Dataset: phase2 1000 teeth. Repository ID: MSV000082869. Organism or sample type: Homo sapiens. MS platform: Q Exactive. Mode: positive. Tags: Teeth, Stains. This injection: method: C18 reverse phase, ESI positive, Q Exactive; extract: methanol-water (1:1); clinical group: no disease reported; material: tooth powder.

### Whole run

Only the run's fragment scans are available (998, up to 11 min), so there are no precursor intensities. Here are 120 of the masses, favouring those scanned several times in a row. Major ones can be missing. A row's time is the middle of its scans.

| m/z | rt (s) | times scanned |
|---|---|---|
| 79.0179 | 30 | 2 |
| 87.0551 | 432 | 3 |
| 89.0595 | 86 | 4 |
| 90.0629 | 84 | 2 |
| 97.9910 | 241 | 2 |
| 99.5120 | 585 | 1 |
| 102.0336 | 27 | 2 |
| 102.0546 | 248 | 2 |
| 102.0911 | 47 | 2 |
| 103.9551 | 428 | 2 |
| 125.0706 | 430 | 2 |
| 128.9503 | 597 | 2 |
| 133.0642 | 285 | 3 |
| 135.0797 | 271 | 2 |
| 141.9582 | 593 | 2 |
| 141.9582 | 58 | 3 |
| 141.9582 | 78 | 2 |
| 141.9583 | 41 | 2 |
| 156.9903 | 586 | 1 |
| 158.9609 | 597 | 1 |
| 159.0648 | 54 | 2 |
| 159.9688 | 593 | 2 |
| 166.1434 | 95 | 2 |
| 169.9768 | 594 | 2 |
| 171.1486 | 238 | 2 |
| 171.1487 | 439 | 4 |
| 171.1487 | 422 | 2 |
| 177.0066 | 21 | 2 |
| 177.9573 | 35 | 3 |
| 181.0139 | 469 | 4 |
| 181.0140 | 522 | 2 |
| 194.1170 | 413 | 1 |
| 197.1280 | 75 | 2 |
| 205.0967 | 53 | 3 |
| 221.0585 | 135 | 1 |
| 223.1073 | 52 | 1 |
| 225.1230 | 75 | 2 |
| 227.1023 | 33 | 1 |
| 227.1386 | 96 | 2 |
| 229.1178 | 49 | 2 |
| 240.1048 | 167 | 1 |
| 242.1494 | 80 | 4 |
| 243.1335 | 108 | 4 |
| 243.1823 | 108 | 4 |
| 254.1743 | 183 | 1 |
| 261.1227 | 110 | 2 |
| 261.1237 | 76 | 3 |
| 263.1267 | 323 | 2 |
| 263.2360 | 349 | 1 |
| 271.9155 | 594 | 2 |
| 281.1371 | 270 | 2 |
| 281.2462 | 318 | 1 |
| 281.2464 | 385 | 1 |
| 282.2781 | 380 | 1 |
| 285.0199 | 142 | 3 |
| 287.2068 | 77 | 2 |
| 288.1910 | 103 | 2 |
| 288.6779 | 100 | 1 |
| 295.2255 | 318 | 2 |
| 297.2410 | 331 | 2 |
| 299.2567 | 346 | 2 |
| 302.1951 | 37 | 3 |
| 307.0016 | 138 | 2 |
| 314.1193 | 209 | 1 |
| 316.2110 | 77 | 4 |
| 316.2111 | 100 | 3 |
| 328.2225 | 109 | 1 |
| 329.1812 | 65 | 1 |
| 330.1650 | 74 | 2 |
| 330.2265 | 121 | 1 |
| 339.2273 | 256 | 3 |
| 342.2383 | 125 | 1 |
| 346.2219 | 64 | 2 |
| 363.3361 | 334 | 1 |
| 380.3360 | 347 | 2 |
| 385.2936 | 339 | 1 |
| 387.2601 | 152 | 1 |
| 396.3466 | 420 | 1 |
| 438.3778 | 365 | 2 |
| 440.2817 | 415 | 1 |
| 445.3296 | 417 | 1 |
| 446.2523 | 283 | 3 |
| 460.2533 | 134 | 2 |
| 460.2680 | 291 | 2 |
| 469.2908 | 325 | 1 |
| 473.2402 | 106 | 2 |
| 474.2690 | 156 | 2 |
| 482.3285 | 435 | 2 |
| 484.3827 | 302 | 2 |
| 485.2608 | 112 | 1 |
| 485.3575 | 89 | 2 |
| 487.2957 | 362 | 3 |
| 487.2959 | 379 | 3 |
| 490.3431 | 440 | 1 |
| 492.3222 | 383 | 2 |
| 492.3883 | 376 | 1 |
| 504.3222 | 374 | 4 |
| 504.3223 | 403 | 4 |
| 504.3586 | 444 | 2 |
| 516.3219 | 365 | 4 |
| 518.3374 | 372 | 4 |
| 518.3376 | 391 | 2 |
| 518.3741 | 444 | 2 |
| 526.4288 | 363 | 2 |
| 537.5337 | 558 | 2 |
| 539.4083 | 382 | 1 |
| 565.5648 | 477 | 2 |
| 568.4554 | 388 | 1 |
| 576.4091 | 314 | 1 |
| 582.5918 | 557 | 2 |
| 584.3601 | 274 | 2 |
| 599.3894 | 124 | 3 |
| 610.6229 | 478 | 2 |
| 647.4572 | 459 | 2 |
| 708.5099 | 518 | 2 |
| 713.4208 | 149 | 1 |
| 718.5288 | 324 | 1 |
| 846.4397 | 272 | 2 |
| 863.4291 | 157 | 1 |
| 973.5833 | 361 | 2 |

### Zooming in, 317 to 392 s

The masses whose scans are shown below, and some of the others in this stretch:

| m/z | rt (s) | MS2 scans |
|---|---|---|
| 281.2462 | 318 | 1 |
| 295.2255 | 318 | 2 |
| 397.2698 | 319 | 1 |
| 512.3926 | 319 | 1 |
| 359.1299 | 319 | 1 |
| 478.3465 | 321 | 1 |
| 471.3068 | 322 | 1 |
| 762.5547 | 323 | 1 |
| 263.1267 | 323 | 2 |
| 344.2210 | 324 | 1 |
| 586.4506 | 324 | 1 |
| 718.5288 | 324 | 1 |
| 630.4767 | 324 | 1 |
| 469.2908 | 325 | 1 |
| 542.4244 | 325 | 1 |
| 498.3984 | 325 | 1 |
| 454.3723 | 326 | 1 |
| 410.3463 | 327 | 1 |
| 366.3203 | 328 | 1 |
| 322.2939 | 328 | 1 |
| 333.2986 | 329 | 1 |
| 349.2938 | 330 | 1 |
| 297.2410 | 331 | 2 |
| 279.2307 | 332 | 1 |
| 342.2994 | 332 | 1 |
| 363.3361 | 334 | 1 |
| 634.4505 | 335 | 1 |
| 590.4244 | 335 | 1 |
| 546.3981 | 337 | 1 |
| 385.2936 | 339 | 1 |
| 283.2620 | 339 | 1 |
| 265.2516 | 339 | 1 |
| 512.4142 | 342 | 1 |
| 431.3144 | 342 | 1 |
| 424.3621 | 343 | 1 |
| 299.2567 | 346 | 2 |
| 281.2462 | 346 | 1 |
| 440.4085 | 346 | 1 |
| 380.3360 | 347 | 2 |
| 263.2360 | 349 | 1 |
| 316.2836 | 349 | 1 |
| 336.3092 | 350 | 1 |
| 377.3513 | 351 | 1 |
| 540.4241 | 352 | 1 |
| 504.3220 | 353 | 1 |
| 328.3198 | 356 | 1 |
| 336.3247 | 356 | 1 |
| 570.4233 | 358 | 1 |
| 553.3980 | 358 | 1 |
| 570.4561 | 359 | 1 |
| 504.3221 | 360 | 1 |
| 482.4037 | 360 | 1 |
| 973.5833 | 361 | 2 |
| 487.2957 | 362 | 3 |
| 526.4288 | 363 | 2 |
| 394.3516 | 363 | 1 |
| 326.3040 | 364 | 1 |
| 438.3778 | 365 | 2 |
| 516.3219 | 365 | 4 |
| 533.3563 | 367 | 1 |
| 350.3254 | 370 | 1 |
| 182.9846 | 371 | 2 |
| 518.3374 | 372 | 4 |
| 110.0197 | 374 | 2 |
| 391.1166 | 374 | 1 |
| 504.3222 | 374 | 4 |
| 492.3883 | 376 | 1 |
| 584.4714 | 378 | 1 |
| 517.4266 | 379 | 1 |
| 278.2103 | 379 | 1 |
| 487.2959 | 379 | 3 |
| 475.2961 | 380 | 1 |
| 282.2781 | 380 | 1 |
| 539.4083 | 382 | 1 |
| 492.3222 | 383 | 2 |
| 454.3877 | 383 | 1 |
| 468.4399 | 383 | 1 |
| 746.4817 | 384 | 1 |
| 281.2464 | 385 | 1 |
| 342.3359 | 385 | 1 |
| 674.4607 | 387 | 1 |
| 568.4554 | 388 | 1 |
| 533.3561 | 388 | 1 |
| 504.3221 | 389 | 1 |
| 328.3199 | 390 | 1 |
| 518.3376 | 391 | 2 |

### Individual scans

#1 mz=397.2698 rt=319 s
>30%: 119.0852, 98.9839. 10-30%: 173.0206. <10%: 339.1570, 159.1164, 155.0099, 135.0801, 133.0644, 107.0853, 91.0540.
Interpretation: C19H42O6P+; most likely C19H41O6P as [M+H]+. No structure assigned. (p = 0.70).
Structure candidates for C19H41O6P [M+H]+, most likely first: 2,3-dihydroxypropyl hexadecyl hydrogen phosphate, CCCCCCCCCCCCCCCCOP(=O)(O)OCC(O)CO 0.24; 2,3-dihydroxypropyl bis(2-ethylhexyl) phosphate, CCCCC(CC)COP(=O)(OCC(O)CO)OCC(CC)CCCC 0.07; other 0.69
Annotated peaks: 98.9839 = H4O4P+; 119.0852 = C9H11+; 135.0801 = C9H11O+; 173.0206 = C3H10O6P+

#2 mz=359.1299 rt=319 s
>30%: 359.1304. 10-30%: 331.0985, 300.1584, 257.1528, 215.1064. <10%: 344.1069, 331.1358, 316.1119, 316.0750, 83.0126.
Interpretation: Reads as calcium adduct ion (CaC14H27N2O4S+). (p = 0.54)

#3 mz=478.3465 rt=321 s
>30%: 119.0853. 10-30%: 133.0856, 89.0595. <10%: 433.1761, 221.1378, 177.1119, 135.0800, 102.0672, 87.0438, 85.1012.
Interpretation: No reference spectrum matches. Tentative formulas, best first: C23H48N3O7+ 0.09. Low-mass fragments fit 135.0800 C9H11O+, 133.0856 C6H13O3+, 119.0853 C9H11+, 89.0595 C4H9O2+.

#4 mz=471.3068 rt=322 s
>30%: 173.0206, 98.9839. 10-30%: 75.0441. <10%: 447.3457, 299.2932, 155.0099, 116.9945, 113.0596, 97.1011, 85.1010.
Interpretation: Tentatively the lipid LPG O-16:0 (C22H47O8P, [M+H]+). (p = 0.68).
Annotated peaks: 75.0441 = C3H7O2+; 85.1010 = C6H13+; 98.9839 = H4O4P+; 155.0099 = C3H8O5P+; 173.0206 = C3H10O6P+; 299.2932 = C19H39O2+

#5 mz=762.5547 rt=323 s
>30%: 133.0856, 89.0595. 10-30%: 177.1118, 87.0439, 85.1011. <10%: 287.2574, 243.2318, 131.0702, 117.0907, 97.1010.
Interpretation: Best ion formula, uncertain: C37H80NO14+. (p = 0.60). Likely class: Organooxygen compounds.
Structure candidates for C37H76O14 [M+NH4]+, most likely first: CCCCCCCCCCOCC(C)OCCOCCOCCOCCOCCOCCOCCOCCOCCOCCOCCOCCO (in silico) 0.12; CCCCCCCCCCCOCCOCCOCCOCCOCCOCCOCCOCCOCCOCCOCCOCCOCCO 0.03; other 0.85
Annotated peaks: 85.1011 = C6H13+; 87.0439 = C4H7O2+; 89.0595 = C4H9O2+; 97.1010 = C7H13+; 117.0907 = C6H13O2+; 131.0702 = C6H11O3+; 133.0856 = C6H13O3+; 177.1118 = C8H17O4+; 243.2318 = C15H31O2+

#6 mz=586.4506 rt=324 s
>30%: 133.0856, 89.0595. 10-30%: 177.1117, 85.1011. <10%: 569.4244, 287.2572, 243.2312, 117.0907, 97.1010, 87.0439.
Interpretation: [M+NH4]+ of C29H60O10; a weak lead is CCCCCCCCCCCOCCOCCOCCOCCOCCOCCOCCOCCOCCO or something close to it. (p = 0.60). Likely class: Organooxygen compounds.
Annotated peaks: 85.1011 = C6H13+; 87.0439 = C4H7O2+; 89.0595 = C4H9O2+; 117.0907 = C6H13O2+; 133.0856 = C6H13O3+; 177.1117 = C8H17O4+; 243.2312 = C15H31O2+; 569.4244 = C29H61O10+

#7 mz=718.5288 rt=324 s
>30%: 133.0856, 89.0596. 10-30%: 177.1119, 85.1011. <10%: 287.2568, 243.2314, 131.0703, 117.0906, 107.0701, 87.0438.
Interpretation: C35H76NO13+; most likely C35H72O13 as [M+NH4]+. No structure assigned. (p = 0.97). Likely class: Organooxygen compounds.
Structure candidates for C35H72O13 [M+NH4]+, most likely first: CCCCCCCCCCCOCCOCCOCCOCCOCCOCCOCCOCCOCCOCCOCCOCCO 0.48; other 0.52
Annotated peaks: 85.1011 = C6H13+; 87.0438 = C4H7O2+; 89.0596 = C4H9O2+; 117.0906 = C6H13O2+; 133.0856 = C6H13O3+; 177.1119 = C8H17O4+; 243.2314 = C15H31O2+; 287.2568 = C17H35O3+

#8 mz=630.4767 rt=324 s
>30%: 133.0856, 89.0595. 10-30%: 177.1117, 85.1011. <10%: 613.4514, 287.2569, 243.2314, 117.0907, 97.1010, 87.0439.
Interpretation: [M+NH4]+ of C31H64O11; a weak lead is CCCCCCCCCCCOCCOCCOCCOCCOCCOCCOCCOCCOCCOCCO or something close to it. (p = 0.58). Likely class: Organooxygen compounds.
Annotated peaks: 85.1011 = C6H13+; 87.0439 = C4H7O2+; 89.0595 = C4H9O2+; 97.1010 = C7H13+; 117.0907 = C6H13O2+; 133.0856 = C6H13O3+; 177.1117 = C8H17O4+; 243.2314 = C15H31O2+; 613.4514 = C31H65O11+

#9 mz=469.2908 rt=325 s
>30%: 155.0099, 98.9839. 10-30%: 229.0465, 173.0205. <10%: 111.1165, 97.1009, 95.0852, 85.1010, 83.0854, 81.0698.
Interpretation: Lipid LPG O-16:1 (C22H45O8P, [M+H]+); chains and positions are not fixed. (p = 0.92).
Annotated peaks: 83.0854 = C6H11+; 97.1009 = C7H13+; 98.9839 = H4O4P+; 155.0099 = C3H8O5P+; 173.0205 = C3H10O6P+; 229.0465 = C6H14O7P+

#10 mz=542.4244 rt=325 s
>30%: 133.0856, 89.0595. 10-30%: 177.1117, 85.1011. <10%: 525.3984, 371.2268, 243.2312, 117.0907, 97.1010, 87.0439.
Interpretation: Level 3: related to the [M+NH4]+ ion of Polidocanol, CCCCCCCCCCCCOCCOCCOCCOCCOCCOCCOCCOCCOCCO, with -C3H6O (-58.0419 Da). That gives C27H56O9 ([M+NH4]+). The link is tentative.
Annotated peaks: 85.1011 = C6H13+; 87.0439 = C4H7O2+; 89.0595 = C4H9O2+; 97.1010 = C7H13+; 117.0907 = C6H13O2+; 133.0856 = C6H13O3+; 177.1117 = C8H17O4+; 243.2312 = C15H31O2+; 371.2268 = C16H35O9+; 525.3984 = C27H57O9+

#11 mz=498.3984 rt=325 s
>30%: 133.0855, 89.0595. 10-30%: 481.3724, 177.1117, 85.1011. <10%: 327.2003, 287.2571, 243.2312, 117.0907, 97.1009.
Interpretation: [M+NH4]+ of C25H52O8; a weak lead is CCCCCCCCCCCOCCOCCOCCOCCOCCOCCOCCO or something close to it. (p = 0.56). Likely class: Organooxygen compounds.
Annotated peaks: 85.1011 = C6H13+; 89.0595 = C4H9O2+; 117.0907 = C6H13O2+; 133.0855 = C6H13O3+; 177.1117 = C8H17O4+; 243.2312 = C15H31O2+; 327.2003 = C14H31O8+; 481.3724 = C25H53O8+

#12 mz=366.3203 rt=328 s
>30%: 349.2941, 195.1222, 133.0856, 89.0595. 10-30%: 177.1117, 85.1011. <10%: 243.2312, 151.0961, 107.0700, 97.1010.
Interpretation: C19H44NO5+; most likely C19H40O5 as [M+NH4]+. No structure assigned. (p = 0.99). Likely class: Organooxygen compounds.
Structure candidates for C19H40O5 [M+NH4]+, most likely first: 2-[2-[2-(2-undecoxyethoxy)ethoxy]ethoxy]ethanol, CCCCCCCCCCCOCCOCCOCCOCCO 0.49; other 0.51
Annotated peaks: 85.1011 = C6H13+; 107.0700 = C4H11O3+; 151.0961 = C6H15O4+; 195.1222 = C8H19O5+; 349.2941 = C19H41O5+

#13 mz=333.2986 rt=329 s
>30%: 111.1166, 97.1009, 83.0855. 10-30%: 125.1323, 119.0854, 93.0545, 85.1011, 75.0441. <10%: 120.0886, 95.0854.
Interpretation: C19H41O4+; most likely C19H40O4 as [M+H]+. No structure assigned. (p = 0.99).
Annotated peaks: 75.0441 = C3H7O2+; 83.0855 = C6H11+; 85.1011 = C6H13+; 93.0545 = C3H9O3+; 95.0854 = C7H11+; 97.1009 = C7H13+; 111.1166 = C8H15+; 119.0854 = C9H11+; 125.1323 = C9H17+

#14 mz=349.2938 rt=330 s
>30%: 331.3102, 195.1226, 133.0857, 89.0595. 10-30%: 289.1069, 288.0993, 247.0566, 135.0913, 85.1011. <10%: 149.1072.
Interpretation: Elutes with scan 12, and together they fit one molecule, C19H40O5, as [M+NH4]+ there and [M+H]+ here. That would make the ion C19H41O5+.
Annotated peaks: 85.1011 = C6H13+; 195.1226 = C8H19O5+

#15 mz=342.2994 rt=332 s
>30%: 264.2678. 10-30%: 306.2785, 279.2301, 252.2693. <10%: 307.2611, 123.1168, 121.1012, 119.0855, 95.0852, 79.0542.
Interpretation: [M+H]+ of C20H39NO3. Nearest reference: Cer 18:1;O2/2:0; the fit is partial. (ceramide).
Annotated peaks: 121.1012 = C9H13+; 264.2678 = C18H34N+; 306.2785 = C20H36NO+

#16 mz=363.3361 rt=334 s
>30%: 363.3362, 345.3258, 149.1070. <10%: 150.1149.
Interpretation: C23H43N2O+; most likely C23H42N2O as [M+H]+. No structure assigned. (p = 0.95).
Annotated peaks: 149.1070 = C9H13N2+; 345.3258 = C23H41N2+; 363.3362 = precursor

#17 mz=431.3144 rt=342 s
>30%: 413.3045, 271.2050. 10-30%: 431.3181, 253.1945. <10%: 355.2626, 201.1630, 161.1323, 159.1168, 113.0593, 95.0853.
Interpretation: The ion is C27H43O4+. (p = 1.00). Likely class: Steroids and steroid derivatives.
Annotated peaks: 95.0853 = C7H11+; 113.0593 = C6H9O2+; 159.1168 = C12H15+; 161.1323 = C12H17+; 201.1630 = C15H21+; 253.1945 = C19H25+; 271.2050 = C19H27O+; 355.2626 = C24H35O2+; 413.3045 = C27H41O3+; 431.3181 = precursor

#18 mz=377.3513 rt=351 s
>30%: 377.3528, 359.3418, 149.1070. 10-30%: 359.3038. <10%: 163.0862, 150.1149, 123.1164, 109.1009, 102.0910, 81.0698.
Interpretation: C24H45N2O+; most likely C24H44N2O as [M+H]+. No structure assigned. (p = 0.82).
Annotated peaks: 149.1070 = C9H13N2+; 359.3418 = C24H43N2+; 377.3528 = precursor

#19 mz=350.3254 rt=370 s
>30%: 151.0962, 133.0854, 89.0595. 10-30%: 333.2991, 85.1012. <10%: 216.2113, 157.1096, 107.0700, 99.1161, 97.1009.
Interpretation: [M+NH4]+ of C19H40O4; a weak lead is 2-[2-(2-tridecoxyethoxy)ethoxy]ethanol, CCCCCCCCCCCCCOCCOCCOCCO or something close to it. (p = 0.57). Likely class: Organooxygen compounds.
Annotated peaks: 85.1012 = C6H13+; 107.0700 = C4H11O3+; 151.0962 = C6H15O4+; 333.2991 = C19H41O4+

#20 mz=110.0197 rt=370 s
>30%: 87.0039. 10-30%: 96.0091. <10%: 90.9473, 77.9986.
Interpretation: Reads as inorganic or metal-containing ion. (p = 0.92)

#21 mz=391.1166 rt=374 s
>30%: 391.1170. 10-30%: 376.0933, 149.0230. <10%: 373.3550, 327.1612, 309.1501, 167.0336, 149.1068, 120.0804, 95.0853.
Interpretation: Best ion formula, uncertain: C23H19O6+. (p = 0.84).
Annotated peaks: 149.0230 = C8H5O3+; 376.0933 = C22H16O6+•; 391.1170 = precursor

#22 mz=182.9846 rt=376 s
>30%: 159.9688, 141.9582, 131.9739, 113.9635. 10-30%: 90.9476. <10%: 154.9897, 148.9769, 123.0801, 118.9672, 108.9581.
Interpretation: Reads as inorganic or metal-containing ion. (p = 0.80)

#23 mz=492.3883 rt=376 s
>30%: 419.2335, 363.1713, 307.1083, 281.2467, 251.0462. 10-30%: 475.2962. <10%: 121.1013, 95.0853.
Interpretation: Best ion formula, uncertain: C26H54NO7+. Some main peaks are unassigned, so the spectrum may be mixed.

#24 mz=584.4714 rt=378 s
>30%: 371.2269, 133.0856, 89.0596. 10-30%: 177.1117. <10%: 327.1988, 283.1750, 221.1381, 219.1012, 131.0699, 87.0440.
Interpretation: [M+NH4]+ of C30H62O9; a weak lead is CCCCCCCCCCCCCCOCCOCCOCCOCCOCCOCCOCCOCCO or something close to it. (p = 0.60). Likely class: Organooxygen compounds.
Annotated peaks: 89.0596 = C4H9O2+; 133.0856 = C6H13O3+; 177.1117 = C8H17O4+; 219.1012 = C13H15O3+; 371.2269 = C16H35O9+

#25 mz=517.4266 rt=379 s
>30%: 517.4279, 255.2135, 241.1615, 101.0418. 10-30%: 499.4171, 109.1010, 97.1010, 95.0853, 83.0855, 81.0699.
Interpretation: C30H61O4S+; most likely C30H60O4S as [M+H]+. No structure assigned. (p = 0.73).
Annotated peaks: 81.0699 = C6H9+; 83.0855 = C6H11+; 95.0853 = C7H11+; 97.1010 = C7H13+; 101.0418 = C5H9S+; 109.1010 = C8H13+; 241.1615 = C14H25OS+; 255.2135 = C16H31S+; 499.4171 = C30H59O3S+; 517.4279 = precursor

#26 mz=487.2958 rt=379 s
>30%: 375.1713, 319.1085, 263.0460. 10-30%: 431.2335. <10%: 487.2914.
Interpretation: Tentatively CC(C)(C)c1cc2c(c(C(C)(C)C)c1)OP(=O)(O)Oc1c(cc(C(C)(C)C)cc1C(C)(C)C)C2 (C29H43O4P, [M+H]+). (p = 0.54). Likely class: Organic phosphoric acids and derivatives.
Structure candidates for C29H43O4P [M+H]+, most likely first: CC(C)(C)c1cc2c(c(C(C)(C)C)c1)OP(=O)(O)Oc1c(cc(C(C)(C)C)cc1C(C)(C)C)C2 0.54; CC(C)(C)c1ccc2c(C(C)(C)C)c1Cc1c(C(C)(C)C)ccc(c1C(C)(C)C)OP(=O)(O)O2 0.04; COP1(=O)Oc2c(cc(C(C)(C)C)cc2C(C)(C)C)-c2cc(C(C)(C)C)cc(C(C)(C)C)c2O1 0.04; CC(C)(C)c1cc2c(c(C(C)(C)C)c1)Cc1c(cc(C(C)(C)C)cc1C(C)(C)C)OP(=O)(O)O2 0.04; other 0.34
Annotated peaks: 263.0460 = C13H12O4P+; 319.1085 = C17H20O4P+; 375.1713 = C21H28O4P+; 431.2335 = C25H36O4P+; 487.2914 = precursor

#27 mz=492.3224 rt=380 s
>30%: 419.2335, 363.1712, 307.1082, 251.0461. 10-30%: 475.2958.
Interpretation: Tentatively bis(2,4-ditert-butylphenyl) hydrogen phosphate, CC(C)(C)c1ccc(OP(=O)(O)Oc2ccc(C(C)(C)C)cc2C(C)(C)C)c(C(C)(C)C)c1 (C28H43O4P, [M+NH4]+). (p = 0.64). Likely class: Organic phosphoric acids and derivatives.
Structure candidates for C28H43O4P [M+NH4]+, most likely first: bis(2,4-ditert-butylphenyl) hydrogen phosphate, CC(C)(C)c1ccc(OP(=O)(O)Oc2ccc(C(C)(C)C)cc2C(C)(C)C)c(C(C)(C)C)c1 0.64; bis(2,6-ditert-butylphenyl) hydrogen phosphate, CC(C)(C)c1cccc(C(C)(C)C)c1OP(=O)(O)Oc1c(C(C)(C)C)cccc1C(C)(C)C 0.04; bis(3,5-ditert-butylphenyl) hydrogen phosphate, CC(C)(C)c1cc(OP(=O)(O)Oc2cc(C(C)(C)C)cc(C(C)(C)C)c2)cc(C(C)(C)C)c1 0.03; other 0.29
Annotated peaks: 251.0461 = C12H12O4P+; 307.1082 = C16H20O4P+; 363.1712 = C20H28O4P+; 419.2335 = C24H36O4P+; 475.2958 = C28H44O4P+

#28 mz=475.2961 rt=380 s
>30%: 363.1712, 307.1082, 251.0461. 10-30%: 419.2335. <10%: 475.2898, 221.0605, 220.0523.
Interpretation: Elutes with scan 27, and together they fit one molecule, C28H43O4P, as [M+NH4]+ there and [M+H]+ here. Tentatively bis(2,4-ditert-butylphenyl) hydrogen phosphate, CC(C)(C)c1ccc(OP(=O)(O)Oc2ccc(C(C)(C)C)cc2C(C)(C)C)c(C(C)(C)C)c1 (C28H43O4P, [M+H]+). (p = 0.51). Likely class: Organic phosphoric acids and derivatives.
Structure candidates for C28H43O4P [M+H]+, most likely first: bis(2,4-ditert-butylphenyl) hydrogen phosphate, CC(C)(C)c1ccc(OP(=O)(O)Oc2ccc(C(C)(C)C)cc2C(C)(C)C)c(C(C)(C)C)c1 0.51; other 0.49
Annotated peaks: 251.0461 = C12H12O4P+; 307.1082 = C16H20O4P+; 363.1712 = C20H28O4P+; 419.2335 = C24H36O4P+

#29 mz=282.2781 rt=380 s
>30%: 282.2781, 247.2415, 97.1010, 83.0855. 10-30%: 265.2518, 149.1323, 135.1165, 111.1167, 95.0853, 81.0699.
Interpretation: Tentatively the lipid FA 18:1 amide (C18H35NO, [M+H]+). (p = 0.52).
Annotated peaks: 81.0699 = C6H9+; 83.0855 = C6H11+; 95.0853 = C7H11+; 97.1010 = C7H13+; 111.1167 = C8H15+; 135.1165 = C10H15+; 149.1323 = C11H17+; 247.2415 = C18H31+; 265.2518 = C18H33O+; 282.2781 = precursor

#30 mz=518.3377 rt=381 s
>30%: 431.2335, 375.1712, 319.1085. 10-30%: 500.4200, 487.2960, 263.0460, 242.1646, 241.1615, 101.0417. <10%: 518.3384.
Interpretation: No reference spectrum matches. Formula: undetermined. Precursor loses CH5N to 487.2960.

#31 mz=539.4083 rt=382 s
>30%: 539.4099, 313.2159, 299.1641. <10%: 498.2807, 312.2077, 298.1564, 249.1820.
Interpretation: Comes out with scan 25, and the two masses fit one molecule, C30H60O4S, as [M+H]+ there and [M+Na]+ here. The ion is then C30H60NaO4S+.
Annotated peaks: 249.1820 = C14H26NaO2+; 299.1641 = C14H28NaO3S+; 313.2159 = C16H34NaO2S+; 539.4099 = precursor

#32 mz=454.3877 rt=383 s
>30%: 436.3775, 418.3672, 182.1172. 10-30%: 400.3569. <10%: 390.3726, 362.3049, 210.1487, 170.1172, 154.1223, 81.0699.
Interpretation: The ion is C27H52NO4+. (p = 0.97).
Annotated peaks: 81.0699 = C6H9+; 154.1223 = C9H16NO+; 170.1172 = C9H16NO2+; 182.1172 = C10H16NO2+; 210.1487 = C12H20NO2+; 390.3726 = C26H48NO+; 400.3569 = C27H46NO+; 418.3672 = C27H48NO2+; 436.3775 = C27H50NO3+

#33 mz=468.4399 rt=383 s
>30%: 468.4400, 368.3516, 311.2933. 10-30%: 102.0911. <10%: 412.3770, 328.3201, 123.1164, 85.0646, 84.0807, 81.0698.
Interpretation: [M+H]+ of C29H57NO3; probably CCCCCCCCCCCCCCCCCC(=O)OCCN1C(C)(C)CC(O)CC1(C)C or a near isomer. (p = 0.71). Likely class: Fatty Acyls.
Annotated peaks: 84.0807 = C5H10N+; 85.0646 = C5H9O+; 102.0911 = C5H12NO+; 123.1164 = C9H15+; 311.2933 = C20H39O2+; 328.3201 = C20H42NO2+; 368.3516 = C23H46NO2+; 468.4400 = precursor

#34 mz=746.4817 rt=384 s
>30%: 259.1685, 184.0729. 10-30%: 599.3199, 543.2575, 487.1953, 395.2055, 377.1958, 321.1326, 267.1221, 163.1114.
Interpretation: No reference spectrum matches. Formula: undetermined. Low-mass fragments fit 163.1114 C11H15O+.

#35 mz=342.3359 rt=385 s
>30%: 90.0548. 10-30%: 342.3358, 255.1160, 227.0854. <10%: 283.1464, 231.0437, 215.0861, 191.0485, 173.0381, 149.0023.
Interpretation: C21H44NO2+; most likely C21H43NO2 as [M+H]+. No structure assigned. (p = 0.95).
Annotated peaks: 90.0548 = C3H8NO2+; 342.3358 = precursor

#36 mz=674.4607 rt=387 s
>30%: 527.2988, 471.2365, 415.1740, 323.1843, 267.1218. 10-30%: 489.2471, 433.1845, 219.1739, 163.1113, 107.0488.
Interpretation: Likely CC(C)(C)c1cc(CCC(=O)OCC(CO)(CO)COC(=O)CCc2cc(C(C)(C)C)c(O)c(C(C)(C)C)c2)cc(C(C)(C)C)c1O (C39H60O8, [M+NH4]+). (p = 0.77). Likely class: Benzene and substituted derivatives.
Structure candidates for C39H60O8 [M+NH4]+, most likely first: CC(C)(C)c1cc(CCC(=O)OCC(CO)(CO)COC(=O)CCc2cc(C(C)(C)C)c(O)c(C(C)(C)C)c2)cc(C(C)(C)C)c1O 0.77; other 0.23
Annotated peaks: 107.0488 = C7H7O+ hydroxybenzyl; 163.1113 = C11H15O+; 219.1739 = C15H23O+; 267.1218 = C14H19O5+; 323.1843 = C18H27O5+; 433.1845 = C23H29O8+; 489.2471 = C27H37O8+

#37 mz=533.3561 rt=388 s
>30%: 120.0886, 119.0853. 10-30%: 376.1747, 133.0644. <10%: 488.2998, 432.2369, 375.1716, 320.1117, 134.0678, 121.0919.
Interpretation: Best ion formula, uncertain: C30H49N2O6+. This ion alone may not settle the call. (p = 0.51).
Annotated peaks: 119.0853 = C9H11+; 133.0644 = C9H9O+; 320.1117 = C16H18NO6+; 376.1747 = C20H26NO6+; 432.2369 = C24H34NO6+; 488.2998 = C28H42NO6+

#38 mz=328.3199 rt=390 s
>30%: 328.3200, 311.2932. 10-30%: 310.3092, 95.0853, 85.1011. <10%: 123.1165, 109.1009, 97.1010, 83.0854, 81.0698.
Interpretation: [M+H]+ of C20H41NO2; probably NAE 18:0, CCCCCCCCCCCCCCCCCC(=O)NCCO or a near isomer. (p = 0.82). Likely class: Organonitrogen compounds.
Annotated peaks: 81.0698 = C6H9+; 83.0854 = C6H11+; 85.1011 = C6H13+; 95.0853 = C7H11+; 97.1010 = C7H13+; 109.1009 = C8H13+; 123.1165 = C9H15+; 310.3092 = C20H40NO+; 311.2932 = C20H39O2+; 328.3200 = precursor

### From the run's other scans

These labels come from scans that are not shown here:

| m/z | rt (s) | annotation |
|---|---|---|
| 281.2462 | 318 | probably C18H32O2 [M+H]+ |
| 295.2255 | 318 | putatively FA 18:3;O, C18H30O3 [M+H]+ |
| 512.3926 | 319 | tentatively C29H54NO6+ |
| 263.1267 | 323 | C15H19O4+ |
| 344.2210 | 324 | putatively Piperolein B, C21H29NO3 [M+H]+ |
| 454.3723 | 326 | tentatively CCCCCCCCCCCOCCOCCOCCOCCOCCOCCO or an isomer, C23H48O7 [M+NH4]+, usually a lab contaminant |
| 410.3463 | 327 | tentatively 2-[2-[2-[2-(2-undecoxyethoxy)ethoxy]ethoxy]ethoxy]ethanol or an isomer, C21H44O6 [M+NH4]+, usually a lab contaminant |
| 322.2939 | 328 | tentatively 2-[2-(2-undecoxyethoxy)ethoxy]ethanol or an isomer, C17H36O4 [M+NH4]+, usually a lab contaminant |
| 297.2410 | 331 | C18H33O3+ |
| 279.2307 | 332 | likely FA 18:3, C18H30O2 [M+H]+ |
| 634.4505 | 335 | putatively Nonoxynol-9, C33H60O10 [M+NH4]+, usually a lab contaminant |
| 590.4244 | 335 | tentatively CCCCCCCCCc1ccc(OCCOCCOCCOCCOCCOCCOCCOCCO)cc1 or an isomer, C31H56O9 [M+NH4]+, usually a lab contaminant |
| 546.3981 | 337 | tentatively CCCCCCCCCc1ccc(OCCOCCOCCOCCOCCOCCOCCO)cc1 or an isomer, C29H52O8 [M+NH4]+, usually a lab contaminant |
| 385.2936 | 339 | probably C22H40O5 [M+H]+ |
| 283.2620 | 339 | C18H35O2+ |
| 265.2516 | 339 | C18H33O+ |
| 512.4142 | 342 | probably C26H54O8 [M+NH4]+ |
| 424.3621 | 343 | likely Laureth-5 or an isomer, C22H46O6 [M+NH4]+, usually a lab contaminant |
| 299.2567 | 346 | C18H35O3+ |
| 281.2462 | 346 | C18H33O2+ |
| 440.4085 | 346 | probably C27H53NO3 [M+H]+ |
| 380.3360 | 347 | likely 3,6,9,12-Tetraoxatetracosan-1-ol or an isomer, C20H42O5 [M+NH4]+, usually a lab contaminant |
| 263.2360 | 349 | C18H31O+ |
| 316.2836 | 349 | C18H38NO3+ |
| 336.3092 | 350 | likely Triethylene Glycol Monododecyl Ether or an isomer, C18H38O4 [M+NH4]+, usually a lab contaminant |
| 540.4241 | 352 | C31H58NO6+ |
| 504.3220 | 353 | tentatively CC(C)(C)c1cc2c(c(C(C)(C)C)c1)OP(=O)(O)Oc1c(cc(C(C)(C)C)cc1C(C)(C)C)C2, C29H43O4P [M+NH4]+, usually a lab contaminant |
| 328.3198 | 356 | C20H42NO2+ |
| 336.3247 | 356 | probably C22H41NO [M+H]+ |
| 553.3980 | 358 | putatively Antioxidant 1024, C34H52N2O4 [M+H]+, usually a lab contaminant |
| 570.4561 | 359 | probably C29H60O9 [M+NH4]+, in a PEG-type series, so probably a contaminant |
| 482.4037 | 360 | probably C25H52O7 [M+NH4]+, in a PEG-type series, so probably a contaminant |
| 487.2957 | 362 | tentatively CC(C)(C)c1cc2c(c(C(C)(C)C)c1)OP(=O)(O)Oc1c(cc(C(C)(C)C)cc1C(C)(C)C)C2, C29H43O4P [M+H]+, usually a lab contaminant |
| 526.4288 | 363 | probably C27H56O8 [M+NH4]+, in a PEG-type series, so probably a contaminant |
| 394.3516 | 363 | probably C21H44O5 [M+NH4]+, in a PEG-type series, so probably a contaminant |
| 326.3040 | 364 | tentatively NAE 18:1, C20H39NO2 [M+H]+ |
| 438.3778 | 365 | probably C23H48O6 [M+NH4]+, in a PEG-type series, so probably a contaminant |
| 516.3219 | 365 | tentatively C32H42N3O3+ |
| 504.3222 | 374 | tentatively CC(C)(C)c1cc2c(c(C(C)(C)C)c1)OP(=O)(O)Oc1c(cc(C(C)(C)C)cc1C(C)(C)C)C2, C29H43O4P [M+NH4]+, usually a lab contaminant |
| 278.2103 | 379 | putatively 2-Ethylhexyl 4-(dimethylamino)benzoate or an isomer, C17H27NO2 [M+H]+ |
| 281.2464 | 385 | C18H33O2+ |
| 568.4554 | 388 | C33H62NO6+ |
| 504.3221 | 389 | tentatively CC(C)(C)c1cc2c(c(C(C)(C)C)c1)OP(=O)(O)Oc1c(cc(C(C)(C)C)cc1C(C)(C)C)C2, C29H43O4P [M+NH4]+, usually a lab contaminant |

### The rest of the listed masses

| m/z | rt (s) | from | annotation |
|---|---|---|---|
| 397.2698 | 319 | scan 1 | probably C19H41O6P [M+H]+ |
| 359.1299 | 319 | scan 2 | probably a calcium adduct ion |
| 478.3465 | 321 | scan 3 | unknown |
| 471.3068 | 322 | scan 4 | tentatively LPG O-16:0, C22H47O8P [M+H]+ |
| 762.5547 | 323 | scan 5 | tentatively C37H80NO14+ |
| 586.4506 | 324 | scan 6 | tentatively CCCCCCCCCCCOCCOCCOCCOCCOCCOCCOCCOCCOCCO or an isomer, C29H60O10 [M+NH4]+, usually a lab contaminant |
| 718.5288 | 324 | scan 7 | probably C35H72O13 [M+NH4]+ |
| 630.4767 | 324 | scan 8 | tentatively CCCCCCCCCCCOCCOCCOCCOCCOCCOCCOCCOCCOCCOCCO or an isomer, C31H64O11 [M+NH4]+, usually a lab contaminant |
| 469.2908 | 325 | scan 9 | LPG O-16:1, C22H45O8P [M+H]+ |
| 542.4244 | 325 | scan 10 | probably C27H56O9 [M+NH4]+, in a PEG-type series, so probably a contaminant |
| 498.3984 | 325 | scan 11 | tentatively CCCCCCCCCCCOCCOCCOCCOCCOCCOCCOCCO or an isomer, C25H52O8 [M+NH4]+, usually a lab contaminant |
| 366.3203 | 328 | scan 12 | probably C19H40O5 [M+NH4]+, in a PEG-type series, so probably a contaminant |
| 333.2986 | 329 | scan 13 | probably C19H40O4 [M+H]+ |
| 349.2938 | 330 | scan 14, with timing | probably [M+H]+ of the molecule that gives 366.3203 (C19H40O5), in a PEG-type series, so probably a contaminant |
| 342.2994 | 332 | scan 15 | tentatively Cer 18:1;O2/2:0 or an isomer, C20H39NO3 [M+H]+ |
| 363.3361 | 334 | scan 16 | probably C23H42N2O [M+H]+ |
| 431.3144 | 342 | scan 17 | C27H43O4+ |
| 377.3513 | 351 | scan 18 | probably C24H44N2O [M+H]+ |
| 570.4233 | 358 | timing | probably [M+NH4]+ of the molecule that gives 553.3980 (putatively Antioxidant 1024), usually a lab contaminant |
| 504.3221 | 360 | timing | probably [M+NH4]+ of the molecule that gives 487.2957 (C29H43O4P), usually a lab contaminant |
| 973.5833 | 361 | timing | probably [2M+H]+ of the molecule that gives 487.2957 (C29H43O4P), usually a lab contaminant |
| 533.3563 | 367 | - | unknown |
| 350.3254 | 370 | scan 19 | tentatively 2-[2-(2-tridecoxyethoxy)ethoxy]ethanol or an isomer, C19H40O4 [M+NH4]+, usually a lab contaminant |
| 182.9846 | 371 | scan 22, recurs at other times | probably an inorganic or metal-containing ion (perhaps background, or a peak's tail) |
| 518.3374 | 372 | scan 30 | unknown |
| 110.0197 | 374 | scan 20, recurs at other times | probably an inorganic or metal-containing ion (perhaps background, or a peak's tail) |
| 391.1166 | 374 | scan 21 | tentatively C23H19O6+ |
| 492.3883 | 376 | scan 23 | tentatively C26H54NO7+ (the spectrum may be mixed) |
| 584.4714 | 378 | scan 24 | tentatively CCCCCCCCCCCCCCOCCOCCOCCOCCOCCOCCOCCOCCO or an isomer, C30H62O9 [M+NH4]+, usually a lab contaminant |
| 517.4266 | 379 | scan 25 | probably C30H60O4S [M+H]+ |
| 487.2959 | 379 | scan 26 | tentatively CC(C)(C)c1cc2c(c(C(C)(C)C)c1)OP(=O)(O)Oc1c(cc(C(C)(C)C)cc1C(C)(C)C)C2, C29H43O4P [M+H]+, usually a lab contaminant |
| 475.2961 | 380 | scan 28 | tentatively bis(2,4-ditert-butylphenyl) hydrogen phosphate, C28H43O4P [M+H]+, usually a lab contaminant |
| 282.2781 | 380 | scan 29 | tentatively FA 18:1 amide, C18H35NO [M+H]+, usually a lab contaminant |
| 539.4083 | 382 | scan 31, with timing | probably [M+Na]+ of the molecule that gives 517.4266 (C30H60O4S) |
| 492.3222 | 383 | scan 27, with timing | probably [M+NH4]+ of the molecule that gives 475.2961 (C28H43O4P), usually a lab contaminant |
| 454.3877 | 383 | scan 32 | C27H52NO4+ |
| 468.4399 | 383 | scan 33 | likely CCCCCCCCCCCCCCCCCC(=O)OCCN1C(C)(C)CC(O)CC1(C)C or an isomer, C29H57NO3 [M+H]+, usually a lab contaminant |
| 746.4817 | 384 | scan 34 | unknown |
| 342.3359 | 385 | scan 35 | probably C21H43NO2 [M+H]+ |
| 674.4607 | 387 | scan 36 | likely CC(C)(C)c1cc(CCC(=O)OCC(CO)(CO)COC(=O)CCc2cc(C(C)(C)C)c(O)c(C(C)(C)C)c2)cc(C(C)(C)C)c1O, C39H60O8 [M+NH4]+, usually a lab contaminant |
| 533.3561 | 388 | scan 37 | tentatively C30H49N2O6+ |
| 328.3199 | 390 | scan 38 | likely NAE 18:0 or an isomer, C20H41NO2 [M+H]+ |
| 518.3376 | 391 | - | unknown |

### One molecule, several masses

- At 328 s, 2 masses probably come from one molecule, C19H40O5, in a PEG-type series, so probably a contaminant: 366.3203 [M+NH4]+ and 349.2938 [M+H]+.
- At 358 s, 2 masses probably come from one molecule, putatively Antioxidant 1024 (C34H52N2O4), usually a lab contaminant: 553.3980 [M+H]+ and 570.4233 [M+NH4]+.
- At 362 s, 3 masses probably come from one molecule, tentatively CC(C)(C)c1cc2c(c(C(C)(C)C)c1)OP(=O)(O)Oc1c(cc(C(C)(C)C)cc1C(C)(C)C)C2 (C29H43O4P), usually a lab contaminant: 487.2957 [M+H]+, 504.3221 [M+NH4]+ and 973.5833 [2M+H]+.
- At 379 s, 2 masses probably come from one molecule, C30H60O4S: 517.4266 [M+H]+ and 539.4083 [M+Na]+.
- At 380 s, 2 masses probably come from one molecule, tentatively bis(2,4-ditert-butylphenyl) hydrogen phosphate (C28H43O4P), usually a lab contaminant: 475.2961 [M+H]+ and 492.3222 [M+NH4]+.